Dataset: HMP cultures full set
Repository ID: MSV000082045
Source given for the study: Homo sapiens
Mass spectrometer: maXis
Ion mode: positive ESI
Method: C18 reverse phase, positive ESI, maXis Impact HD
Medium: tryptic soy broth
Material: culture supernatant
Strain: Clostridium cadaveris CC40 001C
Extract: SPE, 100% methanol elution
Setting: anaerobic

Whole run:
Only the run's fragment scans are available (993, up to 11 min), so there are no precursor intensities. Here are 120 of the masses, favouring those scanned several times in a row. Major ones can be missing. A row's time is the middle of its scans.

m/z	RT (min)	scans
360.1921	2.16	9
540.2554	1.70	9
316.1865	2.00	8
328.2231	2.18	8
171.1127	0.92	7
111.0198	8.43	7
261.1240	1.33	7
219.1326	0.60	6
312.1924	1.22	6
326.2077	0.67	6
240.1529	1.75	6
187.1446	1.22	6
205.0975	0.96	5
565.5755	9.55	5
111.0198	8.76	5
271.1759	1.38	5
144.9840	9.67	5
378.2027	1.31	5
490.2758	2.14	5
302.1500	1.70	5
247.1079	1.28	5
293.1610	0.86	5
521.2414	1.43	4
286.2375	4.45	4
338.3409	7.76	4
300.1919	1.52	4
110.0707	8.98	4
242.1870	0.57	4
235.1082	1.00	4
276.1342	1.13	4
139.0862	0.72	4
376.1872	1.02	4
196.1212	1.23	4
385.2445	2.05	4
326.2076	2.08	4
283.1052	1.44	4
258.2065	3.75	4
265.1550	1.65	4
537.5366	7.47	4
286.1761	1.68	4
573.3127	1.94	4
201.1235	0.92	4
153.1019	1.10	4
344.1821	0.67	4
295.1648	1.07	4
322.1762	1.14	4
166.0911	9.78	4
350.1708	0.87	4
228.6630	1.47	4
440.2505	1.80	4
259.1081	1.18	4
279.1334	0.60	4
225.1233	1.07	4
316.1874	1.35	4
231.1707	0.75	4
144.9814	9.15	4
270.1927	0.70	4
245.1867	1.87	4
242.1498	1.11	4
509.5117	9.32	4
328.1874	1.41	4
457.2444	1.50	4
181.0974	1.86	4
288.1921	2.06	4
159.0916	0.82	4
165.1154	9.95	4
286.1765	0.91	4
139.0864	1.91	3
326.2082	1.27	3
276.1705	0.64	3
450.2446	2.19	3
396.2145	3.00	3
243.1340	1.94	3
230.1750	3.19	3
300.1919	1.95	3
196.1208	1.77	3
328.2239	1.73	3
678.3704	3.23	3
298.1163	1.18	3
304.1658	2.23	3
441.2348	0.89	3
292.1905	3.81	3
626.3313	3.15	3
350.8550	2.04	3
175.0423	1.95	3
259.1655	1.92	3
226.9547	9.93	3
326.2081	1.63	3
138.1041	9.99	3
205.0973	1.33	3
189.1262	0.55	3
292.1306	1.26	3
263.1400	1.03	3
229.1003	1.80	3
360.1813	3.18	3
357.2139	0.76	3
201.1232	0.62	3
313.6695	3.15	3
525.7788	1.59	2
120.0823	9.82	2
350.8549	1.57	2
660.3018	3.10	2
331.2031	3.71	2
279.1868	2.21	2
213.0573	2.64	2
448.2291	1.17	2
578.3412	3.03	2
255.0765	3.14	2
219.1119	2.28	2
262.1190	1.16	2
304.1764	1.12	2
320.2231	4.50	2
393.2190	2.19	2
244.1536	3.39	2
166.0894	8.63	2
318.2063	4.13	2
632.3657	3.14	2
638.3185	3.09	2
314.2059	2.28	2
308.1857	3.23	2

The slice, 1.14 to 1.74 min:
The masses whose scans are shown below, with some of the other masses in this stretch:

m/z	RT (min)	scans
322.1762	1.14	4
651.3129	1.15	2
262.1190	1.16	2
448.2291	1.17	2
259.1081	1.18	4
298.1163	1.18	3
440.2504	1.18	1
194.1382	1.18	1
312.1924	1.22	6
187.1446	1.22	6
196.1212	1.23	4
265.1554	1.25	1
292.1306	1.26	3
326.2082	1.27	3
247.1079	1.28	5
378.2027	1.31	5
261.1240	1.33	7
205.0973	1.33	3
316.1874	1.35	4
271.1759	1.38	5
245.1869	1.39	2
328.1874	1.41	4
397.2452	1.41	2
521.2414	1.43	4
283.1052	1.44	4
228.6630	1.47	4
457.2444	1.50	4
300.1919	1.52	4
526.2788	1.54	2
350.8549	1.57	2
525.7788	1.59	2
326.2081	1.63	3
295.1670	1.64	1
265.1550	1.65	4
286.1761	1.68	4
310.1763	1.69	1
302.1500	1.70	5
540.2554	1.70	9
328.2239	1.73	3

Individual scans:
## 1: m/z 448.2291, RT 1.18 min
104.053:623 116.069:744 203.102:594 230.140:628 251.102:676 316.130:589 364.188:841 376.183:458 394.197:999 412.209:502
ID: Losses from the precursor: 2 H2O to 412.209, 3 H2O to 394.197. Low-mass fragments fit 116.069 C5H10NO2+. No formula scored well. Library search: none.

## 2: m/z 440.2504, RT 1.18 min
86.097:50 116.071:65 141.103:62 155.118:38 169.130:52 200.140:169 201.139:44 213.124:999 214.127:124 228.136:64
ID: C20H34N5O6+; most likely C20H33N5O6 as [M+H]+. No structure assigned. Class: Polypeptides.
Peak assignments:
- 86.097 C5H12N+
- 116.071 C5H10NO2+
- 141.103 C7H13N2O+
- 200.140 C9H18N3O2+
- 201.139 C13H17N2+
- 213.124 C10H17N2O3+
Ranked candidates for C20H33N5O6 [M+H]+:
- CCC(C)C(NC(=O)C(N)CC(N)=O)C(=O)N1CCCC1C(=O)N1CCCC1C(=O)O (in silico), p=0.13
- other, p=0.87

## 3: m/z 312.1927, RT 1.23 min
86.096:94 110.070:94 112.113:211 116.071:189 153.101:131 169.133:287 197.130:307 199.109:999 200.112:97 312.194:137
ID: C15H26N3O4+; most likely C15H25N3O4 as [M+H]+. No structure assigned. Class: Carboxylic acids and derivatives.
Peak assignments:
- 86.096 C5H12N+
- 110.070 C5H8N3+
- 116.071 C5H10NO2+
- 153.101 C8H13N2O+
- 169.133 C9H17N2O+
- 199.109 C9H15N2O3+
- 312.194 C15H26N3O4+ precursor
Ranked candidates for C15H25N3O4 [M+H]+:
- CC(C)CC1NC(C)N(CC(=O)N2CCCC2C(=O)O)C1=O (in silico), p=0.14
- CC=C(NC(=O)C(N)CC(C)C)C(=O)N1CCCC1C(=O)O (in silico), p=0.03
- other, p=0.83

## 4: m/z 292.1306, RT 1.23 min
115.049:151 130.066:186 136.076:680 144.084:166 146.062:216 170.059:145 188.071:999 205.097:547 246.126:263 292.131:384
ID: [M+H]+ of C14H17N3O4; probably NC(CO)C(=O)NC(Cc1c[nH]c2ccccc12)C(=O)O or a near isomer. Class: Carboxylic acids and derivatives.
Peak assignments:
- 115.049 C4H7N2O2+
- 130.066 C9H8N+
- 136.076 C8H10NO+
- 170.059 C11H8NO+
- 188.071 C11H10NO2+
- 205.097 C11H13N2O2+ (loss of C3H5NO2)
- 292.131 C14H18N3O4+ precursor

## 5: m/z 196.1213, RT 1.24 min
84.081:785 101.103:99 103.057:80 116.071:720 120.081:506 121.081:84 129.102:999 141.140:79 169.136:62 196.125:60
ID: Low-mass fragments fit 120.081 C8H10N+. No formula scored well. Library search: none.

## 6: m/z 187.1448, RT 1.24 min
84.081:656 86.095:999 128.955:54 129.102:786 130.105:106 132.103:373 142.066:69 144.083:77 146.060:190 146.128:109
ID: C9H19N2O2+; most likely C9H18N2O2 as [M+H]+. No structure assigned. This scan alone may not settle the call.
Peak assignments:
- 84.081 C5H10N+
- 86.095 C5H12N+
- 129.102 C6H13N2O+ (loss of C3H6O)

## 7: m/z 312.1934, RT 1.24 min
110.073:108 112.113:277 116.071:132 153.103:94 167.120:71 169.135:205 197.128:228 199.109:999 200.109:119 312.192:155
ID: C15H26N3O4+; most likely C15H25N3O4 as [M+H]+. No structure assigned. Class: Carboxylic acids and derivatives. This scan alone may not settle the call.
Peak assignments:
- 112.113 C7H14N+
- 116.071 C5H10NO2+
- 153.103 C8H13N2O+
- 169.135 C9H17N2O+
- 197.128 C10H17N2O2+
- 199.109 C9H15N2O3+
- 312.192 C15H26N3O4+ precursor
Ranked candidates for C15H25N3O4 [M+H]+:
- CC(C)CC1NC(C)N(CC(=O)N2CCCC2C(=O)O)C1=O (in silico), p=0.11
- CC=C(NC(=O)C(N)CC(C)C)C(=O)N1CCCC1C(=O)O (in silico), p=0.03
- other, p=0.86

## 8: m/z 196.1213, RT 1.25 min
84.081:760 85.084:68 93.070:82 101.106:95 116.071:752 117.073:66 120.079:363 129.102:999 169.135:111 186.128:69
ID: Low-mass fragments fit 101.106 C5H13N2+. No formula scored well. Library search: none.

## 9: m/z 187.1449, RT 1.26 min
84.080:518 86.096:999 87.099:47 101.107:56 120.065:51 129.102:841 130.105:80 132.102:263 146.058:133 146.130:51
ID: C9H19N2O2+; most likely C9H18N2O2 as [M+H]+. No structure assigned.
Peak assignments:
- 84.080 C5H10N+
- 86.096 C5H12N+
- 101.107 C5H13N2+ (loss of C4H6O2)
- 129.102 C6H13N2O+ (loss of C3H6O)
- 132.102 C6H14NO2+ (loss of C3H5N)

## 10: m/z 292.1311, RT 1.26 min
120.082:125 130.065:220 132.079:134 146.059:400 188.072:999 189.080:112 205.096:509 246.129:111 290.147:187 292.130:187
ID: C14H18N3O4+; most likely C14H17N3O4 as [M+H]+. No structure assigned. This scan alone may not settle the call.
Peak assignments:
- 120.082 C8H10N+
- 130.065 C9H8N+
- 132.079 C9H10N+
- 146.059 C9H8NO+
- 188.072 C11H10NO2+
- 205.096 C11H13N2O2+ (loss of C3H5NO2)
- 292.130 C14H18N3O4+ precursor
Ranked candidates for C14H17N3O4 [M+H]+:
- NC(CO)C(=O)NC(Cc1c[nH]c2ccccc12)C(=O)O, p=0.16
- other, p=0.84

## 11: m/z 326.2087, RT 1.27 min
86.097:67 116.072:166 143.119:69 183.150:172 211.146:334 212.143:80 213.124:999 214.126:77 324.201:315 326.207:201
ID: C16H28N3O4+; most likely C16H27N3O4 as [M+H]+. No structure assigned.
Peak assignments:
- 86.097 C5H12N+
- 116.072 C5H10NO2+
- 143.119 C7H15N2O+
- 183.150 C10H19N2O+
- 211.146 C11H19N2O2+
- 212.143 C15H18N+
- 213.124 C10H17N2O3+
Ranked candidates for C16H27N3O4 [M+H]+:
- Ile-Pro-Pro, CCC(C)C(N)C(=O)N1CCCC1C(=O)N1CCCC1C(=O)O, p=0.38
- Leu-Pro-Pro, CC(C)CC(N)C(=O)N1CCCC1C(=O)N1CCCC1C(=O)O, p=0.30
- other, p=0.32

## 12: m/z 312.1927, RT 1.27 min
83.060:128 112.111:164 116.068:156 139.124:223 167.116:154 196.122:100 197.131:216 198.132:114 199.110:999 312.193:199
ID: C15H26N3O4+; most likely C15H25N3O4 as [M+H]+. No structure assigned. Class: Carboxylic acids and derivatives.
Peak assignments:
- 83.060 C4H7N2+
- 112.111 C7H14N+
- 139.124 C8H15N2+
- 312.193 C15H26N3O4+ precursor

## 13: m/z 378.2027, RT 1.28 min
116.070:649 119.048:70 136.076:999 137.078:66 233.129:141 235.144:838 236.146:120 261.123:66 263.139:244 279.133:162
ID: Tentatively Tyr-Val-Pro, CC(C)C(NC(=O)C(N)Cc1ccc(O)cc1)C(=O)N1CCCC1C(=O)O or a related isomer (C19H27N3O5, [M+H]+). Class: Carboxylic acids and derivatives.
Peak assignments:
- 116.070 C5H10NO2+
- 119.048 C8H7O+
- 136.076 C8H10NO+
- 233.129 C13H17N2O2+
- 235.144 C13H19N2O2+
- 261.123 C14H17N2O3+
- 263.139 C14H19N2O3+
- 279.133 C14H19N2O4+ (loss of C5H9NO)

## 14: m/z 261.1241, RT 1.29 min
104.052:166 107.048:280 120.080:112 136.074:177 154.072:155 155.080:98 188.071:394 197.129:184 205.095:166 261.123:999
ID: Tentatively cyclo(tyrosyl-prolyl), O=C1NC(Cc2ccc(O)cc2)C(=O)N2CCCC12 or a related isomer (C14H16N2O3, [M+H]+).
Peak assignments:
- 107.048 C7H7O+
- 120.080 C8H10N+
- 136.074 C8H10NO+
- 155.080 C7H11N2O2+
- 188.071 C11H10NO2+ (loss of C3H7NO)
- 261.123 C14H17N2O3+ precursor

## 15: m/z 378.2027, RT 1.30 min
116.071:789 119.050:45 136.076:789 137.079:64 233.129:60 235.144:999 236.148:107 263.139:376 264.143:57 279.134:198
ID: [M+H]+ of C19H27N3O5; probably Tyr-Val-Pro, CC(C)C(NC(=O)C(N)Cc1ccc(O)cc1)C(=O)N1CCCC1C(=O)O or a near isomer. Class: Carboxylic acids and derivatives.
Peak assignments:
- 116.071 C5H10NO2+
- 119.050 C8H7O+
- 136.076 C8H10NO+
- 233.129 C13H17N2O2+
- 235.144 C13H19N2O2+
- 263.139 C14H19N2O3+
- 279.134 C14H19N2O4+ (loss of C5H9NO)

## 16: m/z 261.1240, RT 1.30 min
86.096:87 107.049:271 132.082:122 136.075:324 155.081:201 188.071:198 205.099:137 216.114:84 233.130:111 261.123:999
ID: [M+H]+ of C14H16N2O3; probably cyclo(tyrosyl-prolyl), O=C1NC(Cc2ccc(O)cc2)C(=O)N2CCCC12 or a near isomer. Class: Carboxylic acids and derivatives.
Peak assignments:
- 86.096 C5H12N+
- 107.049 C7H7O+
- 132.082 C9H10N+
- 136.075 C8H10NO+
- 155.081 C7H11N2O2+
- 188.071 C11H10NO2+ (loss of C3H7NO)
- 261.123 C14H17N2O3+ precursor

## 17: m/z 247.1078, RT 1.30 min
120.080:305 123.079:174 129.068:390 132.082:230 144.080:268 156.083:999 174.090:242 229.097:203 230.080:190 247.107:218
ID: C13H15N2O3+; most likely C13H14N2O3 as [M+H]+. No structure assigned.
Peak assignments:
- 120.080 C8H10N+
- 123.079 C8H11O+
- 129.068 C10H9+
- 144.080 C10H10N+
- 174.090 C11H12NO+ (loss of C2H3NO2)
- 229.097 C13H13N2O2+ (loss of H2O)
- 230.080 C13H12NO3+ (loss of NH3)
- 247.107 C13H15N2O3+ precursor
Ranked candidates for C13H14N2O3 [M+H]+:
- O=C(O)C1Cc2c([nH]c3ccccc23)C(CO)N1, p=0.50
- O=C(O)C1Cc2c([nH]c3ccccc23)CN1CO, p=0.04
- N-Acetyltryptophan, CC(=O)NC(Cc1c[nH]c2ccccc12)C(=O)O, p=0.03
- other, p=0.43

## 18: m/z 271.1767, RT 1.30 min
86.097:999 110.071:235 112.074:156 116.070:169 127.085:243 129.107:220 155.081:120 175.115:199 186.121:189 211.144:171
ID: Low-mass fragments fit 116.070 C5H10NO2+, 86.097 C5H12N+. Ranked ion formulas (unconfirmed): C12H23N4O3+ 0.10. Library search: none.

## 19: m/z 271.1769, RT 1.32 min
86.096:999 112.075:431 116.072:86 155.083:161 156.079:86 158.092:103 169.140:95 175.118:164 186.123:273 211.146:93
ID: C12H23N4O3+; most likely C12H22N4O3 as [M+H]+. No structure assigned. This scan alone may not settle the call.
Peak assignments:
- 86.096 C5H12N+
- 112.075 C6H10NO+
- 116.072 C5H10NO2+
- 158.092 C6H12N3O2+
- 175.118 C6H15N4O2+ (loss of C6H8O)
- 186.123 C8H16N3O2+ (loss of C4H7NO)

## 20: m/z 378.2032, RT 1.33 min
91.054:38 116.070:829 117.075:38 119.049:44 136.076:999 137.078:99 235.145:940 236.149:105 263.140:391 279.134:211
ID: [M+H]+ of C19H27N3O5; probably Tyr-Val-Pro, CC(C)C(NC(=O)C(N)Cc1ccc(O)cc1)C(=O)N1CCCC1C(=O)O or a near isomer.
Peak assignments:
- 116.070 C5H10NO2+
- 119.049 C8H7O+
- 136.076 C8H10NO+
- 235.145 C13H19N2O2+
- 263.140 C14H19N2O3+
- 279.134 C14H19N2O4+ (loss of C5H9NO)

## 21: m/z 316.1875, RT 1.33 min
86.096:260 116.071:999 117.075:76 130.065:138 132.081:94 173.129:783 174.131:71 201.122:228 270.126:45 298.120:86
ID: C14H26N3O5+; most likely C14H25N3O5 as [M+H]+. No structure assigned. Class: Carboxylic acids and derivatives.
Peak assignments:
- 86.096 C5H12N+
- 116.071 C5H10NO2+
- 130.065 C9H8N+
- 132.081 C9H10N+
- 173.129 C8H17N2O2+
- 201.122 C9H17N2O3+
Ranked candidates for C14H25N3O5 [M+H]+:
- Ser-Ile-Pro, CCC(C)C(NC(=O)C(N)CO)C(=O)N1CCCC1C(=O)O, p=0.22
- Ser-Leu-Pro, CC(C)CC(NC(=O)C(N)CO)C(=O)N1CCCC1C(=O)O, p=0.17
- other, p=0.61

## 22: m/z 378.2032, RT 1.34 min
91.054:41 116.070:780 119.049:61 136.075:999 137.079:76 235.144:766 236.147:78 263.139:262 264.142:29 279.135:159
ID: [M+H]+ of C19H27N3O5; probably Tyr-Val-Pro, CC(C)C(NC(=O)C(N)Cc1ccc(O)cc1)C(=O)N1CCCC1C(=O)O or a near isomer. Class: Carboxylic acids and derivatives.
Peak assignments:
- 91.054 C7H7+
- 116.070 C5H10NO2+
- 119.049 C8H7O+
- 136.075 C8H10NO+
- 235.144 C13H19N2O2+
- 263.139 C14H19N2O3+

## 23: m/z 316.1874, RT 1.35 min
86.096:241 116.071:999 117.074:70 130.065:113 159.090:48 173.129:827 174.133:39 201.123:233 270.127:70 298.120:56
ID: C14H26N3O5+; most likely C14H25N3O5 as [M+H]+. No structure assigned. Class: Carboxylic acids and derivatives.
Peak assignments:
- 86.096 C5H12N+
- 116.071 C5H10NO2+
- 130.065 C9H8N+
- 159.090 C10H11N2+
- 173.129 C8H17N2O2+
- 201.123 C9H17N2O3+
Ranked candidates for C14H25N3O5 [M+H]+:
- Ser-Ile-Pro, CCC(C)C(NC(=O)C(N)CO)C(=O)N1CCCC1C(=O)O, p=0.22
- Ser-Leu-Pro, CC(C)CC(NC(=O)C(N)CO)C(=O)N1CCCC1C(=O)O, p=0.17
- other, p=0.61

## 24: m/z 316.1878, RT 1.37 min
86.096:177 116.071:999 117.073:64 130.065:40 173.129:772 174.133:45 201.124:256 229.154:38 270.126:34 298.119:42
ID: C14H26N3O5+; most likely C14H25N3O5 as [M+H]+. No structure assigned. Class: Carboxylic acids and derivatives.
Peak assignments:
- 86.096 C5H12N+
- 116.071 C5H10NO2+
- 173.129 C8H17N2O2+
- 201.124 C9H17N2O3+
Ranked candidates for C14H25N3O5 [M+H]+:
- Ser-Ile-Pro, CCC(C)C(NC(=O)C(N)CO)C(=O)N1CCCC1C(=O)O, p=0.22
- Ser-Leu-Pro, CC(C)CC(NC(=O)C(N)CO)C(=O)N1CCCC1C(=O)O, p=0.17
- other, p=0.61

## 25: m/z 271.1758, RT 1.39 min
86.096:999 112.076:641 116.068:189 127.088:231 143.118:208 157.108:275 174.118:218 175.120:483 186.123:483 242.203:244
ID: Low-mass fragments fit 127.088 C6H11N2O+, 112.076 C6H10NO+, 86.096 C5H12N+. Ranked ion formulas (unconfirmed): C12H23N4O3+ 0.21. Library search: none.

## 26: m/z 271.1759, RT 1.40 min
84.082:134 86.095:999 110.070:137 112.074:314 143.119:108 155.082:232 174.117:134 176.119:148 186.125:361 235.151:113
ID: C12H23N4O3+; most likely C12H22N4O3 as [M+H]+. No structure assigned. This scan alone may not settle the call.
Peak assignments:
- 84.082 C5H10N+
- 86.095 C5H12N+
- 110.070 C5H8N3+
- 155.082 C7H11N2O2+
- 176.119 C10H14N3+
Ranked candidates for C12H22N4O3 [M+H]+:
- CC(C)CC1NC(=O)C(CCCNC(N)=O)NC1=O, p=0.39
- other, p=0.61

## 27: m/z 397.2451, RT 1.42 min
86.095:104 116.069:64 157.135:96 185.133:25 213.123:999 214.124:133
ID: C19H33N4O5+; most likely C19H32N4O5 as [M+H]+. No structure assigned. Class: Polypeptides.
Peak assignments:
- 86.095 C5H12N+
- 116.069 C5H10NO2+
- 213.123 C10H17N2O3+
Ranked candidates for C19H32N4O5 [M+H]+:
- CCC(C)C(N)C(=O)NC(C)C(=O)N1CCCC1C(=O)N1CCCC1C(=O)O (in silico), p=0.06
- CC(C)CC(N)C(=O)NC(C)C(=O)N1CCCC1C(=O)N1CCCC1C(=O)O (in silico), p=0.06
- other, p=0.88

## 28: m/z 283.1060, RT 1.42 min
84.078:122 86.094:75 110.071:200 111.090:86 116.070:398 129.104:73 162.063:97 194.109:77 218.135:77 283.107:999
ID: Composition C14H16N2NaO3+; not identified further. This ion alone may not settle the call.

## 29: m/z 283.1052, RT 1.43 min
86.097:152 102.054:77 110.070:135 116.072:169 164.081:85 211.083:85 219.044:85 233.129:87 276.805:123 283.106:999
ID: Composition C14H16N2NaO3+; not identified further. This ion alone may not settle the call.

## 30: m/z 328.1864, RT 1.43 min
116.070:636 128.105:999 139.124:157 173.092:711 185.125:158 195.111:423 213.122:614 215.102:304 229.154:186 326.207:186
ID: C15H26N3O5+; most likely C15H25N3O5 as [M+H]+. No structure assigned.
Peak assignments:
- 116.070 C5H10NO2+
- 139.124 C8H15N2+
- 173.092 C7H13N2O3+
- 213.122 C10H17N2O3+
- 215.102 C9H15N2O4+
- 229.154 C11H21N2O3+ (loss of C4H5NO2)

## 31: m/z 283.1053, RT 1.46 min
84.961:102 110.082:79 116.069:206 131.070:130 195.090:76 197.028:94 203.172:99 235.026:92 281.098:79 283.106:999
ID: [M+Na]+ of C14H16N2O3; probably cyclo(tyrosyl-prolyl), O=C1NC(Cc2ccc(O)cc2)C(=O)N2CCCC12 or a near isomer. Class: Carboxylic acids and derivatives. This ion alone may not settle the call.
Peak assignments:
- 116.069 C5H10NO2+
- 131.070 C6H11O3+
- 283.106 C14H16N2NaO3+ precursor

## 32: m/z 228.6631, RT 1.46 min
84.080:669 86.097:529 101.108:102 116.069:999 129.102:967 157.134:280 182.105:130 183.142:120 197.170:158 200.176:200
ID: No formula scored well. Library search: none.

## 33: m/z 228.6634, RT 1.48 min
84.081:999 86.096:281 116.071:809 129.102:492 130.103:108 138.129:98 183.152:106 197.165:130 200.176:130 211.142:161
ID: No formula scored well. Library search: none.

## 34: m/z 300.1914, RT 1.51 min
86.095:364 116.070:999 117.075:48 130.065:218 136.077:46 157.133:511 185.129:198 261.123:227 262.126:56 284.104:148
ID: C14H26N3O4+; most likely C14H25N3O4 as [M+H]+. No structure assigned. Class: Carboxylic acids and derivatives.
Peak assignments:
- 86.095 C5H12N+
- 116.070 C5H10NO2+
- 130.065 C9H8N+
- 136.077 C8H10NO+
- 157.133 C8H17N2O+
- 185.129 C9H17N2O2+

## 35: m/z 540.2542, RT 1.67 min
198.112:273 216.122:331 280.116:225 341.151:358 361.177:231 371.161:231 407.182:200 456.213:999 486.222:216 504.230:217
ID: C25H38N3O10+; most likely C25H37N3O10 as [M+H]+. No structure assigned. Class: Carboxylic acids and derivatives.
Peak assignments:
- 198.112 C10H16NO3+
- 216.122 C10H18NO4+
- 407.182 C20H27N2O7+
- 456.213 C24H30N3O6+
- 486.222 C25H32N3O7+ (loss of 3 H2O)
- 504.230 C25H34N3O8+ (loss of 2 H2O)
Ranked candidates for C25H37N3O10 [M+H]+:
- CC(C)C(NCC(=O)C(O)C(O)C(O)CO)C(=O)NC(Cc1ccc(O)cc1)C(=O)N1CCCC1C(=O)O (in silico), p=0.14
- CC(C)C(NC(=O)C(Cc1ccc(O)cc1)NCC(=O)C(O)C(O)C(O)CO)C(=O)N1CCCC1C(=O)O (in silico), p=0.03
- other, p=0.83

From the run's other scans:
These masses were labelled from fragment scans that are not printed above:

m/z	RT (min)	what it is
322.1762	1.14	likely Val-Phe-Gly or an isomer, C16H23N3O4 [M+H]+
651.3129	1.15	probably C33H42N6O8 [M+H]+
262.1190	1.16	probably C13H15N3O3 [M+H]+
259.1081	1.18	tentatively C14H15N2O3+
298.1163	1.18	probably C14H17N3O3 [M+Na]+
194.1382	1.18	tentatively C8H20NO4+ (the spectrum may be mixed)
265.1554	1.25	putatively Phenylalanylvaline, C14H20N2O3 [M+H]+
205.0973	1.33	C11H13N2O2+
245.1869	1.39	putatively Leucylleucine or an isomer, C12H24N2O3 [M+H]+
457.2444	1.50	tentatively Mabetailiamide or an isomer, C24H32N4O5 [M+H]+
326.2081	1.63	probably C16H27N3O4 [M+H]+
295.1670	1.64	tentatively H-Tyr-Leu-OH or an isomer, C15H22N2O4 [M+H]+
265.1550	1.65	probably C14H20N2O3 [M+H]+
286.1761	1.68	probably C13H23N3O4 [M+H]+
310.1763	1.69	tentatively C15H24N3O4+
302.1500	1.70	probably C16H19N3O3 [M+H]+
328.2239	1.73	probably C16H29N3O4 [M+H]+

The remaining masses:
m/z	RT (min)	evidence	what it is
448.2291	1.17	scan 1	unlabelled
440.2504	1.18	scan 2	probably C20H33N5O6 [M+H]+
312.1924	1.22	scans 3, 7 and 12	probably C15H25N3O4 [M+H]+
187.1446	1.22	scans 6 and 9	probably C9H18N2O2 [M+H]+
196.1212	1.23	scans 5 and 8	unlabelled
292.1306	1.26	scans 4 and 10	likely NC(CO)C(=O)NC(Cc1c[nH]c2ccccc12)C(=O)O or an isomer, C14H17N3O4 [M+H]+
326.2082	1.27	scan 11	probably C16H27N3O4 [M+H]+
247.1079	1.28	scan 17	probably C13H14N2O3 [M+H]+
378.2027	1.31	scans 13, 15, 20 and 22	likely Tyr-Val-Pro or an isomer, C19H27N3O5 [M+H]+
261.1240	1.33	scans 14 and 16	likely cyclo(tyrosyl-prolyl) or an isomer, C14H16N2O3 [M+H]+
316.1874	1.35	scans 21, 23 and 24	probably C14H25N3O5 [M+H]+
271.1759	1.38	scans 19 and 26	probably C12H22N4O3 [M+H]+
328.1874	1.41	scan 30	probably C15H25N3O5 [M+H]+
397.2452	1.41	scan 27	probably C19H32N4O5 [M+H]+
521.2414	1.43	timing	probably [2M+H]+ of the molecule that gives 283.1052 (likely cyclo(tyrosyl-prolyl) or an isomer)
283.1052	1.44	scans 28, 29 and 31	likely cyclo(tyrosyl-prolyl) or an isomer, C14H16N2O3 [M+Na]+
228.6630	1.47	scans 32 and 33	unlabelled
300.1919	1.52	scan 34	probably C14H25N3O4 [M+H]+
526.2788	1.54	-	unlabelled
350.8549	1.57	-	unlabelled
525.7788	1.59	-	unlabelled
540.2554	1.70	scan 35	probably C25H37N3O10 [M+H]+

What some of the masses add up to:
- At 1.44 min, 2 masses probably come from one molecule, likely cyclo(tyrosyl-prolyl) or an isomer (C14H16N2O3): 283.1052 [M+Na]+ and 521.2414 [2M+H]+.